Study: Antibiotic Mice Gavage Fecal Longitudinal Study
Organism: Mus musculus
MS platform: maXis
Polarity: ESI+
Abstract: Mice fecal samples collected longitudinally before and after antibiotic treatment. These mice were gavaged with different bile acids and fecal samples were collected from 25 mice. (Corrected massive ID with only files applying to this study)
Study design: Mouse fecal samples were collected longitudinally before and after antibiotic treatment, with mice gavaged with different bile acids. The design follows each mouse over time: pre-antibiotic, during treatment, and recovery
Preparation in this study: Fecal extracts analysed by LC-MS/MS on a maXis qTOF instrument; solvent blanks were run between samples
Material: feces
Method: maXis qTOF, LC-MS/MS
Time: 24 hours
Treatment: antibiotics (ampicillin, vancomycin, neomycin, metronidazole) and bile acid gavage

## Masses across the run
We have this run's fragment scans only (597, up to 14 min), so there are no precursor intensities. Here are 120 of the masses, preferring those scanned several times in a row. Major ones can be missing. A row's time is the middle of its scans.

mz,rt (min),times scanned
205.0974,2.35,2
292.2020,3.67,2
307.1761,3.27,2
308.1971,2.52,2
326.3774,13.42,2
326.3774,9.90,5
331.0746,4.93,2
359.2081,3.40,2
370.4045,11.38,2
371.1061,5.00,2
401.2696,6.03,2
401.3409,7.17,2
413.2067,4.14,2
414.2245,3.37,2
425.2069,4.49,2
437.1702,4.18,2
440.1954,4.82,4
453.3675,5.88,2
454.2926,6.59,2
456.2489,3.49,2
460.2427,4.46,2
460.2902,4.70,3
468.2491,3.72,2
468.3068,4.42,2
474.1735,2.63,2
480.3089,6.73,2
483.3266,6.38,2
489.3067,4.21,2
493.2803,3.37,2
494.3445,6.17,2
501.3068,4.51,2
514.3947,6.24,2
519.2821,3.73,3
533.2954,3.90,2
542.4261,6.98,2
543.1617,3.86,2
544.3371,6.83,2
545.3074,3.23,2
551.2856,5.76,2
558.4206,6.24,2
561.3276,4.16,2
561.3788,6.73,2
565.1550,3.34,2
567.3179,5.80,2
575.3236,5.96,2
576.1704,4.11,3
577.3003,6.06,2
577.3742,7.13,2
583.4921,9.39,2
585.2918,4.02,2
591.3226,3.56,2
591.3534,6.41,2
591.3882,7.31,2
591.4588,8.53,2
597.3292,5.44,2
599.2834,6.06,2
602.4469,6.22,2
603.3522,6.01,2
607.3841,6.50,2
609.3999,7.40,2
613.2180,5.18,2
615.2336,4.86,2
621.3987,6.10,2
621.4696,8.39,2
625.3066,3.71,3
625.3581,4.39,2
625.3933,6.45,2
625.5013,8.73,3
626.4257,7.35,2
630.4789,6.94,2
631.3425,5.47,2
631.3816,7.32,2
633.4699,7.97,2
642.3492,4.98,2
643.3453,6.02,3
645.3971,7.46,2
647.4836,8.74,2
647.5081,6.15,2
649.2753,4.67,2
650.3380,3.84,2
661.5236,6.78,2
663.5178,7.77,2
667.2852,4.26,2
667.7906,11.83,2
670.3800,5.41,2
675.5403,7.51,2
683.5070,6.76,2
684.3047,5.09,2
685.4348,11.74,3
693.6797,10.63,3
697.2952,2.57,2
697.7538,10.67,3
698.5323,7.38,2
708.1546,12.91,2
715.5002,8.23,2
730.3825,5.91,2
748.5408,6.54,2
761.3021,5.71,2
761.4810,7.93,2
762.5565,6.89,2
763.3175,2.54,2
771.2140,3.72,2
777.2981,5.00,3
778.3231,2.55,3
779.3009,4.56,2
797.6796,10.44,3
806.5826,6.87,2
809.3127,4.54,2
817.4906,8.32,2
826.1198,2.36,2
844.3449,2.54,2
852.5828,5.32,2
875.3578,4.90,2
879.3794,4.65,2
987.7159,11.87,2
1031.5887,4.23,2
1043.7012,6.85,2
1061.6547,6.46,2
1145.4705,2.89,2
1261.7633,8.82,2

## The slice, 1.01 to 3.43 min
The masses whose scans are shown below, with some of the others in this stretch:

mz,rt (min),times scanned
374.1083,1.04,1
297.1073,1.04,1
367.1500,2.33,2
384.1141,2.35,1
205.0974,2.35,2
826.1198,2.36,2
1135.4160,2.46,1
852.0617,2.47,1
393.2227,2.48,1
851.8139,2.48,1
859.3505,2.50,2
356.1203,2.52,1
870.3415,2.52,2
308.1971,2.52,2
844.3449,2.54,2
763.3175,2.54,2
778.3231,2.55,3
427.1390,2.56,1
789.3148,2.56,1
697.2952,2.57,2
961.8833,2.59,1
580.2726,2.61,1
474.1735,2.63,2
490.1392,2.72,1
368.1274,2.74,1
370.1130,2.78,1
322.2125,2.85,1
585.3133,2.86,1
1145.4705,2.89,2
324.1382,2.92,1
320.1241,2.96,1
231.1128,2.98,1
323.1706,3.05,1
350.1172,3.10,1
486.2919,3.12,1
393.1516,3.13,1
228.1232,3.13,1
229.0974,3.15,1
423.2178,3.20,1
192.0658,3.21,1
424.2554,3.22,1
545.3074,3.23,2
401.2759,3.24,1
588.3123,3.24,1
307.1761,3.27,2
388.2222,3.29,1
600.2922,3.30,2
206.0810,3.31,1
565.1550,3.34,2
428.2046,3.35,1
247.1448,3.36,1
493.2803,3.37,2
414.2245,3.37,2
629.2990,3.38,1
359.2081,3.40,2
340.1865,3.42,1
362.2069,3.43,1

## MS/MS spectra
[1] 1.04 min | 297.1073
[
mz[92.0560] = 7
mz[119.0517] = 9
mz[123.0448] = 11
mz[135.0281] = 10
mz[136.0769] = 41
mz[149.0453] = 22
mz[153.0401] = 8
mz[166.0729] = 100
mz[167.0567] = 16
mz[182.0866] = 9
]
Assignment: Best ion formula, uncertain: C13H17N2O6+.
Peak assignments:
  167.0567: C8H9NO3+•
  166.0729: C8H10N2O2+•
  153.0401: C4H9O6+ loss of C9H8N2
  135.0281: C4H7O5+ loss of C9H10N2O
  123.0448: C7H7O2+ loss of C6H10N2O4
Candidates for C13H16N2O6 [M+H]+, with the chance of each:
  0.21 NC(CC(=O)NC(Cc1ccc(O)cc1)C(=O)O)C(=O)O
  0.16 Aspartyltyrosine, NC(CC(=O)O)C(=O)NC(Cc1ccc(O)cc1)C(=O)O
  0.63 something else

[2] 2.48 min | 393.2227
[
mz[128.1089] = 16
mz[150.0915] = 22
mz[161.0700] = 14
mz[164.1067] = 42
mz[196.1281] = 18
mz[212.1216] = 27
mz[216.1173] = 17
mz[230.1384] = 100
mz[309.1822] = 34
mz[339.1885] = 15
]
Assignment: Fragments with one fitting formula: 150.0915 C9H12NO+. Formula: undetermined. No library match.

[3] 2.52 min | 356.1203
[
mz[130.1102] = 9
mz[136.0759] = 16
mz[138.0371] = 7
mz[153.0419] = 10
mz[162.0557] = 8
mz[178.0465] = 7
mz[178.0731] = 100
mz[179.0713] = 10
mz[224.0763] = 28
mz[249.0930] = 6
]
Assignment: Best ion formula, uncertain: C13H18N5O7+.
Peak assignments:
  178.0465: C4H8N3O5+ loss of C9H10N2O2
  162.0557: C9H8NO2+ loss of C4H10N4O5
  136.0759: C8H10NO+
Candidates for C13H17N5O7 [M+H]+, with the chance of each:
  0.43 CC(Nc1nc(O)c2ncn(C3OC(CO)C(O)C3O)c2n1)C(=O)O
  0.57 something else

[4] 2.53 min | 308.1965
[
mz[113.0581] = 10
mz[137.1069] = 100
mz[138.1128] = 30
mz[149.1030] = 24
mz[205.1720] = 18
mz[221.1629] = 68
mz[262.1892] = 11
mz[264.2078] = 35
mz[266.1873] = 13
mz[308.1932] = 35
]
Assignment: The ion is C16H26N3O3+. A better scan would help confirm this.

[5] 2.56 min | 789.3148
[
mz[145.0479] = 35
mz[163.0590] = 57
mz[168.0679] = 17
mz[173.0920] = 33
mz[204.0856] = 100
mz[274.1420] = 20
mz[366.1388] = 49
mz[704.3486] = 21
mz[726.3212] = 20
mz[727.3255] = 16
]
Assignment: Formula: undetermined. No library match.

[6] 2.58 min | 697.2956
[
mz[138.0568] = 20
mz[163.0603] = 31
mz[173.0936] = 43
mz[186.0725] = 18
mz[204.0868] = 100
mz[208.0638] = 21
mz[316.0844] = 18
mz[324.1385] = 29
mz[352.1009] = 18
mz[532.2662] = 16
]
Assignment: Formula: undetermined. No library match.

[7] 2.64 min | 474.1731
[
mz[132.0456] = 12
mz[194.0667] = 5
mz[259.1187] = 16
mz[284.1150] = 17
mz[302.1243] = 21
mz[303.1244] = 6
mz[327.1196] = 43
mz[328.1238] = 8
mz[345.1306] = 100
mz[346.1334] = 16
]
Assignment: [M+H]+ of C20H23N7O7, probably Folinic acid, Nc1nc(=O)c2c([nH]1)NCC(CNc1ccc(C(=O)NC(CCC(=O)O)C(=O)O)cc1)N2C=O.
Peak assignments:
  345.1306: C15H17N6O4+ loss of C5H7NO3
  303.1244: C18H15N4O+ loss of C2H9N3O6
Candidates for C20H23N7O7 [M+H]+, with the chance of each:
  0.75 Folinic acid, Nc1nc(=O)c2c([nH]1)NCC(CNc1ccc(C(=O)NC(CCC(=O)O)C(=O)O)cc1)N2C=O
  0.05 CN1C(=O)c2nc(N)nc(=O)n2CC1CNc1ccc(C(=O)NC(CCC(=O)O)C(=O)O)cc1
  0.03 10-Formyltetrahydrofolate, Nc1nc2c(c(=O)[nH]1)NC(CN(C=O)c1ccc(C(=O)NC(CCC(=O)O)C(=O)O)cc1)CN2
  0.17 something else

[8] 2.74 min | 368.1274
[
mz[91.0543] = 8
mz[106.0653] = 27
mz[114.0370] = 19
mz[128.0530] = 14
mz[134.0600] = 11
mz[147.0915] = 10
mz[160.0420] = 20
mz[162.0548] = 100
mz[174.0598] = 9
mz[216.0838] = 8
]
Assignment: Fragments with one fitting formula: 147.0915 C9H11N2+, 106.0653 C7H8N+, 91.0543 C7H7+. Formula: undetermined. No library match.

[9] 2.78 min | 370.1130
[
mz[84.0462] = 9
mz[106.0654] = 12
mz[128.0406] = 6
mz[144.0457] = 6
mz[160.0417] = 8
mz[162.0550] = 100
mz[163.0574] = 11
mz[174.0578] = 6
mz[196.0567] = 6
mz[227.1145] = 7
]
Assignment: Best ion formula, uncertain: C16H20NO9+.
Peak assignments:
  162.0550: C9H8NO2+
  106.0654: C7H8N+

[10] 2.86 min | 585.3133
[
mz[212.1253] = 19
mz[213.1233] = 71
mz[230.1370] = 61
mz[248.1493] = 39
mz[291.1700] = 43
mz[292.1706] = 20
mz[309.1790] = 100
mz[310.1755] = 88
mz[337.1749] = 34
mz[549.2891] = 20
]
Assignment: Ion C27H45N4O10+, likely [M+H]+ of C27H44N4O10; structure open.
Peak assignments:
  549.2891: C27H41N4O8+ loss of 2 H2O
  337.1749: C17H25N2O5+
  310.1755: C15H24N3O4+
  309.1790: C16H25N2O4+
  291.1700: C16H23N2O3+
  248.1493: C11H22NO5+
  213.1233: C10H17N2O3+
  212.1253: C9H16N4O2+•
Candidates for C27H44N4O10 [M+H]+, with the chance of each:
  0.11 CC(C)CC(NCC(=O)C(O)C(O)C(O)CO)C(=O)N1CCCC1C(=O)N1CCCC1C(=O)N1CCCC1C(=O)O (in silico)
  0.03 CCC(C)C(NCC(=O)C(O)C(O)C(O)CO)C(=O)N1CCCC1C(=O)N1CCCC1C(=O)N1CCCC1C(=O)O (in silico)
  0.86 something else

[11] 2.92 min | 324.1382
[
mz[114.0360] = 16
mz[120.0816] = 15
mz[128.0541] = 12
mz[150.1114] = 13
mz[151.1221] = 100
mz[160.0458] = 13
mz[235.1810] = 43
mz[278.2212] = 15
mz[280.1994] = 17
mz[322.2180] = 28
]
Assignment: Fragments with one fitting formula: 151.1221 C9H15N2+, 150.1114 C6H16NO3+, 120.0816 C8H10N+. Formula: undetermined. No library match.

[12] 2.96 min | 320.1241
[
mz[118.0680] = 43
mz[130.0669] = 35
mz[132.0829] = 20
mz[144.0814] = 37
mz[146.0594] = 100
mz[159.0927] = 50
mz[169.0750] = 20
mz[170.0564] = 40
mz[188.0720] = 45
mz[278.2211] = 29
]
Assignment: Ion C15H18N3O5+, likely [M+H]+ of C15H17N3O5; structure open.

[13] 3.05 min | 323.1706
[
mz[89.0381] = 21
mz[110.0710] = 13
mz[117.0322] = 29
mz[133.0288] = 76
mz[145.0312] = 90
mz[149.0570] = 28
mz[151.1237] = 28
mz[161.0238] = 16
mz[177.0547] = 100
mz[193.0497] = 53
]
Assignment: Fragments with one fitting formula: 151.1237 C9H15N2+, 89.0381 C7H5+. Formula: undetermined. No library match.

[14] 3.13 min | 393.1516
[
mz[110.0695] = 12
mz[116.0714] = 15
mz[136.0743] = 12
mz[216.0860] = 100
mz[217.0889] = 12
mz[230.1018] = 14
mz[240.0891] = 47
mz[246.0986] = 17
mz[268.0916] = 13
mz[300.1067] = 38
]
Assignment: Best ion formula, uncertain: C16H21N6O6+. A better scan would help confirm this.
Peak assignments:
  300.1067: C11H16N4O6+•
  268.0916: C11H14N3O5+ loss of C5H7N3O
  246.0986: C11H12N5O2+ loss of C5H9NO4
  216.0860: C9H14NO5+ loss of C7H7N5O
  136.0743: C6H8N4+•
  116.0714: C5H10NO2+
Candidates for C16H20N6O6 [M+H]+, with the chance of each:
  0.25 COC(=O)NC(C(=O)OC)C(O)Cc1c(C)nc2n(C)c3nc[nH]c3c(=O)n12
  0.75 something else

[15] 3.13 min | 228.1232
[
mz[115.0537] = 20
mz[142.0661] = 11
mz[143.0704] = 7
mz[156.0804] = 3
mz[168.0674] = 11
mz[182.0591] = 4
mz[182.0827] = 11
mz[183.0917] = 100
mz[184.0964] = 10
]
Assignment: Fragments with one fitting formula: 143.0704 C7H11O3+. Formula: undetermined. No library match.

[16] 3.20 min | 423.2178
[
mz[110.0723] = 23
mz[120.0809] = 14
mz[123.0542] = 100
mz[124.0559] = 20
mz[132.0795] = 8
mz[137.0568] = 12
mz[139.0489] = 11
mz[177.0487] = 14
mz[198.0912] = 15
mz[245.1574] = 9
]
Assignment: Fragments with one fitting formula: 120.0809 C8H10N+. Formula: undetermined. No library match.

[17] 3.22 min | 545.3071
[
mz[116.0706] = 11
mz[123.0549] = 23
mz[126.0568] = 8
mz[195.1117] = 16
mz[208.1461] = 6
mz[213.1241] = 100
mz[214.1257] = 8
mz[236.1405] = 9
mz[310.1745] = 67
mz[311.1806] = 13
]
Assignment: Ion C27H41N6O6+, likely [M+H]+ of C27H40N6O6; structure open.
Peak assignments:
  310.1745: C15H24N3O4+
  213.1241: C10H17N2O3+
  195.1117: C10H15N2O2+
  123.0549: C6H7N2O+
  116.0706: C5H10NO2+

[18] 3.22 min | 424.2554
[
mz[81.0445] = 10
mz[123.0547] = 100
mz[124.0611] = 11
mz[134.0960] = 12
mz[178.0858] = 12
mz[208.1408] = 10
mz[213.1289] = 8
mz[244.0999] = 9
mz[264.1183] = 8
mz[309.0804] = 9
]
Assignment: Fragments with one fitting formula: 134.0960 C9H12N+, 81.0445 C4H5N2+. Formula: undetermined. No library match.

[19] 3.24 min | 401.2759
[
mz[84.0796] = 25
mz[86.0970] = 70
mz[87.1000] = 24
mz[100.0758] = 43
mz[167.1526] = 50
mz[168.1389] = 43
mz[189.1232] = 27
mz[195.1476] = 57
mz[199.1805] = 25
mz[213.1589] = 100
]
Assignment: Fragments with one fitting formula: 168.1389 C10H18NO+, 100.0758 C5H10NO+, 86.0970 C5H12N+. Formula: undetermined. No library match.

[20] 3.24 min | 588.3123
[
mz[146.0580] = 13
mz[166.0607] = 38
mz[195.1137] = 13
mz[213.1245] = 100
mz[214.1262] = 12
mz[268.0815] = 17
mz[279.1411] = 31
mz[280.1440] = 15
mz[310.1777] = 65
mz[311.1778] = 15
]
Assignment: Formula: undetermined. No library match.

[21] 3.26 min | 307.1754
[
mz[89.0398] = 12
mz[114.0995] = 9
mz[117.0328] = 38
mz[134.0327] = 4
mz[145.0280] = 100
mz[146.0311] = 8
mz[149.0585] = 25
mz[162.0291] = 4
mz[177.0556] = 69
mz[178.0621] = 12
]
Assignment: Ion C15H23N4O3+, likely [M+H]+ of C15H22N4O3; structure open. A better scan would help confirm this.
Peak assignments:
  178.0621: C10H10O3+•
  162.0291: C7H4N3O2+ loss of C8H19NO
  145.0280: C9H5O2+ loss of C6H18N4O
  117.0328: C8H5O+ loss of C7H18N4O2

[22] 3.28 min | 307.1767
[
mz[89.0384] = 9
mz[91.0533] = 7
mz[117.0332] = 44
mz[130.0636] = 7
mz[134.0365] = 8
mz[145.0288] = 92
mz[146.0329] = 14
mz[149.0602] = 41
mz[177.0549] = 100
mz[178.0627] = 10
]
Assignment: [M+H]+ of C15H22N4O3, probably Feruloyl agmatine, COc1cc(C=CC(=O)NCCCCNC(=N)N)ccc1O.
Peak assignments:
  178.0627: C10H10O3+•
  177.0549: C10H9O3+ feruloyl acylium
  149.0602: C9H9O2+ (*C=Cc1ccc(O)c(OC)c1)
  145.0288: C9H5O2+ loss of C6H18N4O
  117.0332: C8H5O+ loss of C7H18N4O2
  91.0533: C7H7+ benzyl/tropylium
  89.0384: C7H5+
Candidates for C15H22N4O3 [M+H]+, with the chance of each:
  0.81 Feruloyl agmatine, COc1cc(C=CC(=O)NCCCCNC(=N)N)ccc1O
  0.19 something else

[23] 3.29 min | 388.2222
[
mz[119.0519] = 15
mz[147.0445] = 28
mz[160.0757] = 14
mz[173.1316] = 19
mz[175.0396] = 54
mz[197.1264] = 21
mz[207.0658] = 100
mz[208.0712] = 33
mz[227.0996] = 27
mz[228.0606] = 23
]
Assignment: Fragments with one fitting formula: 173.1316 C13H17+. Formula: undetermined. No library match.

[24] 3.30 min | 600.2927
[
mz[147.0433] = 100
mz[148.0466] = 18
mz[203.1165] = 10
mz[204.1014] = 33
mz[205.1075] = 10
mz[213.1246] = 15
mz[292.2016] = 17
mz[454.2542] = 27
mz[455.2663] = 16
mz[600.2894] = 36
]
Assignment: Best ion formula, uncertain: C31H42N3O9+.
Peak assignments:
  600.2894: precursor
  454.2542: C22H36N3O7+ loss of C9H6O2
  292.2016: C16H26N3O2+
  213.1246: C13H15N3+•
  204.1014: C12H14NO2+
  203.1165: C12H15N2O+
  147.0433: C9H7O2+

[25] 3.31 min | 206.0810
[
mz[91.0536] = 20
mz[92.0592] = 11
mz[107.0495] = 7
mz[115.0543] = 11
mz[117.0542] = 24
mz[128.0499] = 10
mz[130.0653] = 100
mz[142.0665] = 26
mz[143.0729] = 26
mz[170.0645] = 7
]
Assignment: [M+H]+ of C11H11NO3; best candidate, uncertain: Indolelactic acid, O=C(O)C(O)Cc1c[nH]c2ccccc12.
Peak assignments:
  143.0729: C10H9N+•
  130.0653: C9H8N+ loss of C2H4O3
  128.0499: C9H6N+ loss of C2H6O3
  117.0542: C5H9O3+ loss of C6H3N
  115.0543: C9H7+ loss of C2H5NO3
  107.0495: C7H7O+ loss of C4H5NO2
  91.0536: C7H7+ loss of C4H5NO3
Candidates for C11H11NO3 [M+H]+, with the chance of each:
  0.62 Indolelactic acid, O=C(O)C(O)Cc1c[nH]c2ccccc12
  0.10 2-hydroxy-3-(1H-indol-6-yl)propanoic acid, O=C(O)C(O)Cc1ccc2cc[nH]c2c1
  0.05 2-hydroxy-3-(1H-indol-5-yl)propanoic acid, O=C(O)C(O)Cc1ccc2[nH]ccc2c1
  0.23 something else

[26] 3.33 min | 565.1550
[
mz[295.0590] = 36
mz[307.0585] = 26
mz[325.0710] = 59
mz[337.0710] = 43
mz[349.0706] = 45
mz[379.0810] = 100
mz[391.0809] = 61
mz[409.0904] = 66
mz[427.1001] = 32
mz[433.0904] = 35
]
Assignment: The ion is C26H29O14+.
Peak assignments:
  433.0904: C24H17O8+
  427.1001: C22H19O9+ loss of C4H10O5
  337.0710: C19H13O6+
  325.0710: C18H13O6+
  307.0585: C18H11O5+
  295.0590: C17H11O5+

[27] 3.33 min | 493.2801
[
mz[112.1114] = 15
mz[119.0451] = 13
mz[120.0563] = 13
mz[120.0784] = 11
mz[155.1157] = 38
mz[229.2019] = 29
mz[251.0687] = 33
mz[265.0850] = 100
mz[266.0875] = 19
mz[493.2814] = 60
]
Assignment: Tentatively O=C1C2c3cc(ccc3OC2c2ccc(O)cc2)C2CC(O)=NCCCN1CCCCNCCCN2 or a related isomer (C28H36N4O4, [M+H]+). A better scan would help confirm this.
Peak assignments:
  493.2814: precursor
  265.0850: C17H13O3+
  229.2019: C11H25N4O+
  120.0563: C6H6N3+
  119.0451: C3H7N2O3+
  112.1114: C7H14N+
Candidates for C28H36N4O4 [M+H]+, with the chance of each:
  0.30 O=C1C2c3cc(ccc3OC2c2ccc(O)cc2)C2CC(O)=NCCCN1CCCCNCCCN2
  0.07 O=C1CC2NCCCCNCCCN(CCCN1)C(=O)C1c3cc2ccc3OC1c1ccc(O)cc1
  0.06 O=C1CC2NCCCNCCCCN(CCCN1)C(=O)C=Cc1ccc(O)c(c1)Oc1ccc2cc1
  0.05 O=C1CC2NCCCNCCCCN(CCCN1)C(=O)C1c3c(cccc32)OC1c1ccc(O)cc1
  0.52 something else

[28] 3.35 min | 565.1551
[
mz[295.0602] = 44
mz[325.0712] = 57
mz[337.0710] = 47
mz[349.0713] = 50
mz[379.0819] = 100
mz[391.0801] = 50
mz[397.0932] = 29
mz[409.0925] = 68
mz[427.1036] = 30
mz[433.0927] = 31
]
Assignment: The ion is C26H29O14+.
Peak assignments:
  433.0927: C24H17O8+
  427.1036: C22H19O9+ loss of C4H10O5
  397.0932: C21H17O8+ loss of C5H12O6
  337.0710: C19H13O6+
  325.0712: C18H13O6+
  295.0602: C17H11O5+

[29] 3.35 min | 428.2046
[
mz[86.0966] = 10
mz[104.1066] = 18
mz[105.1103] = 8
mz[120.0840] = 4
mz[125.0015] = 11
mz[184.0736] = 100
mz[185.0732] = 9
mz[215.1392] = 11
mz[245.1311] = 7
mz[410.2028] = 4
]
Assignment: Probably LPC 9:1;O2, C17H34NO9P, as [M+H]+.
Peak assignments:
  245.1311: C12H22O3P+ loss of C5H13NO6
  184.0736: C5H15NO4P+
  104.1066: C5H14NO+
  86.0966: C5H12N+

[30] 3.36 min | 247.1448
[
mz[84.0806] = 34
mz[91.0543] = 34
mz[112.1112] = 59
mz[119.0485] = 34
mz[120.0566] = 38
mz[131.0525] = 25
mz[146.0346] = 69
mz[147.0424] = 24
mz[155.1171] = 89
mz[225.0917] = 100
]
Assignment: Fragments with one fitting formula: 112.1112 C7H14N+, 91.0543 C7H7+, 84.0806 C5H10N+. Formula: undetermined. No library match.

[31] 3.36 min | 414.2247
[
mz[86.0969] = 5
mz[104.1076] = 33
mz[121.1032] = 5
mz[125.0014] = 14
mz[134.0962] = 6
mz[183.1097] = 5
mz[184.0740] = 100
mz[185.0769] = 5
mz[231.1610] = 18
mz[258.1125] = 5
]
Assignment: A weak lead: LPC 9:0;O, C17H36NO8P, [M+H]+.
Peak assignments:
  231.1610: C15H21NO+•
  184.0740: C5H15NO4P+
  134.0962: C9H12N+
  104.1076: C5H14NO+
  86.0969: C5H12N+

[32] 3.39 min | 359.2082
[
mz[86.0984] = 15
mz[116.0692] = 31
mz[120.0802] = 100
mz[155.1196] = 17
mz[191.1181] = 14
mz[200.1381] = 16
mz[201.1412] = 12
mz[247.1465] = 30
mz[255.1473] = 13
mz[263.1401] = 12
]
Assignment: Fragments with one fitting formula: 120.0802 C8H10N+. Formula: undetermined. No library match.

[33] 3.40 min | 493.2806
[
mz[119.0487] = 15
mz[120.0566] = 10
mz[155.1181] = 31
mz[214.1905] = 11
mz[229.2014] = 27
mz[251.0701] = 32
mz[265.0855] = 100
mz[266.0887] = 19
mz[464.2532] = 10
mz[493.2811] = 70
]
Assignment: Tentatively O=C1C2c3cc(ccc3OC2c2ccc(O)cc2)C2CC(O)=NCCCN1CCCCNCCCN2 or a related isomer (C28H36N4O4, [M+H]+).
Peak assignments:
  493.2811: precursor
  464.2532: C27H34N3O4+ loss of CH3N
  265.0855: C17H13O3+
  251.0701: C16H11O3+
  229.2014: C11H25N4O+
  214.1905: C11H24N3O+
  155.1181: C8H15N2O+
  119.0487: C8H7O+
Candidates for C28H36N4O4 [M+H]+, with the chance of each:
  0.35 O=C1C2c3cc(ccc3OC2c2ccc(O)cc2)C2CC(O)=NCCCN1CCCCNCCCN2
  0.12 O=C1CC2NCCCNCCCCN(CCCN1)C(=O)C=Cc1ccc(O)c(c1)Oc1ccc2cc1
  0.11 O=C1CC2NCCCNCCCCN(CCCN1)C(=O)C1c3c(cccc32)OC1c1ccc(O)cc1
  0.06 O=C1CC2NCCCCNCCCN(CCCN1)C(=O)C1c3cc2ccc3OC1c1ccc(O)cc1
  0.36 something else

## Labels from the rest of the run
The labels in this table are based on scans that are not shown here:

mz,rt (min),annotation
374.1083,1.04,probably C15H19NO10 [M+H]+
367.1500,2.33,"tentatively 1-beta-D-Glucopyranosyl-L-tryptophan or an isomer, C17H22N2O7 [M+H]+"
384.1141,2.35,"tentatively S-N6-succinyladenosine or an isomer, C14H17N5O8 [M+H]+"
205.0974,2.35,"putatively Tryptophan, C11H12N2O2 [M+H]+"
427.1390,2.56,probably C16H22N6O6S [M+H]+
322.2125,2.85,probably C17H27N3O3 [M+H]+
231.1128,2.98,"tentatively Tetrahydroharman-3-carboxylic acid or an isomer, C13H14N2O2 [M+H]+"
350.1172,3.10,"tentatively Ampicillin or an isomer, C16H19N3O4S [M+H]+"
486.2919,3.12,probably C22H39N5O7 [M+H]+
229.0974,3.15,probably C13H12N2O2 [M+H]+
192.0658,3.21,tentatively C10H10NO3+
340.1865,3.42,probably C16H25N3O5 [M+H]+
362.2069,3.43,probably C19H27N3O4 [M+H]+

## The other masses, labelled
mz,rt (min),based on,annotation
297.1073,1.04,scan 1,tentatively C13H17N2O6+
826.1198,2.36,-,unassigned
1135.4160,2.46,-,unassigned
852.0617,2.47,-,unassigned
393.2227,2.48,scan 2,unassigned
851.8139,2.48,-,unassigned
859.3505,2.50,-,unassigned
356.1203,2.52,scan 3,tentatively C13H18N5O7+
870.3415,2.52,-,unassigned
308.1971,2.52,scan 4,probably C16H26N3O3+
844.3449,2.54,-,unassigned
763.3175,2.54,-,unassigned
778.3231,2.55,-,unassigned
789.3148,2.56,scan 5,unassigned
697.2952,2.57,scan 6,unassigned
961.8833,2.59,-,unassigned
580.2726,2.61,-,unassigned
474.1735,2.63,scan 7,"likely Folinic acid, C20H23N7O7 [M+H]+"
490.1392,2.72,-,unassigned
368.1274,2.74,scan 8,unassigned
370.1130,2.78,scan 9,tentatively C16H20NO9+
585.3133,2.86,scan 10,probably C27H44N4O10 [M+H]+
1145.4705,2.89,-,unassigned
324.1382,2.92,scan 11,unassigned
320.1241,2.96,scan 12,probably C15H17N3O5 [M+H]+
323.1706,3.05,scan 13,unassigned
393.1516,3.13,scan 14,tentatively C16H21N6O6+
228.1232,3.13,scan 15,unassigned
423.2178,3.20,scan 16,unassigned
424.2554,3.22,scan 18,unassigned
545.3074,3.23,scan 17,probably C27H40N6O6 [M+H]+
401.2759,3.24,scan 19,unassigned
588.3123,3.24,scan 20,unassigned
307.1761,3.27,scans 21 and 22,"likely Feruloyl agmatine, C15H22N4O3 [M+H]+"
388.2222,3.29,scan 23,unassigned
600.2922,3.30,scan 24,tentatively C31H42N3O9+
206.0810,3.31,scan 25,"tentatively Indolelactic acid, C11H11NO3 [M+H]+"
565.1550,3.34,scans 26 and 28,C26H29O14+
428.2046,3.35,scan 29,"likely LPC 9:1;O2, C17H34NO9P [M+H]+"
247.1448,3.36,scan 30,unassigned
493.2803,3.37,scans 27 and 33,"tentatively O=C1C2c3cc(ccc3OC2c2ccc(O)cc2)C2CC(O)=NCCCN1CCCCNCCCN2 or an isomer, C28H36N4O4 [M+H]+"
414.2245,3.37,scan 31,"tentatively LPC 9:0;O, C17H36NO8P [M+H]+"
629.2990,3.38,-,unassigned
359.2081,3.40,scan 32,unassigned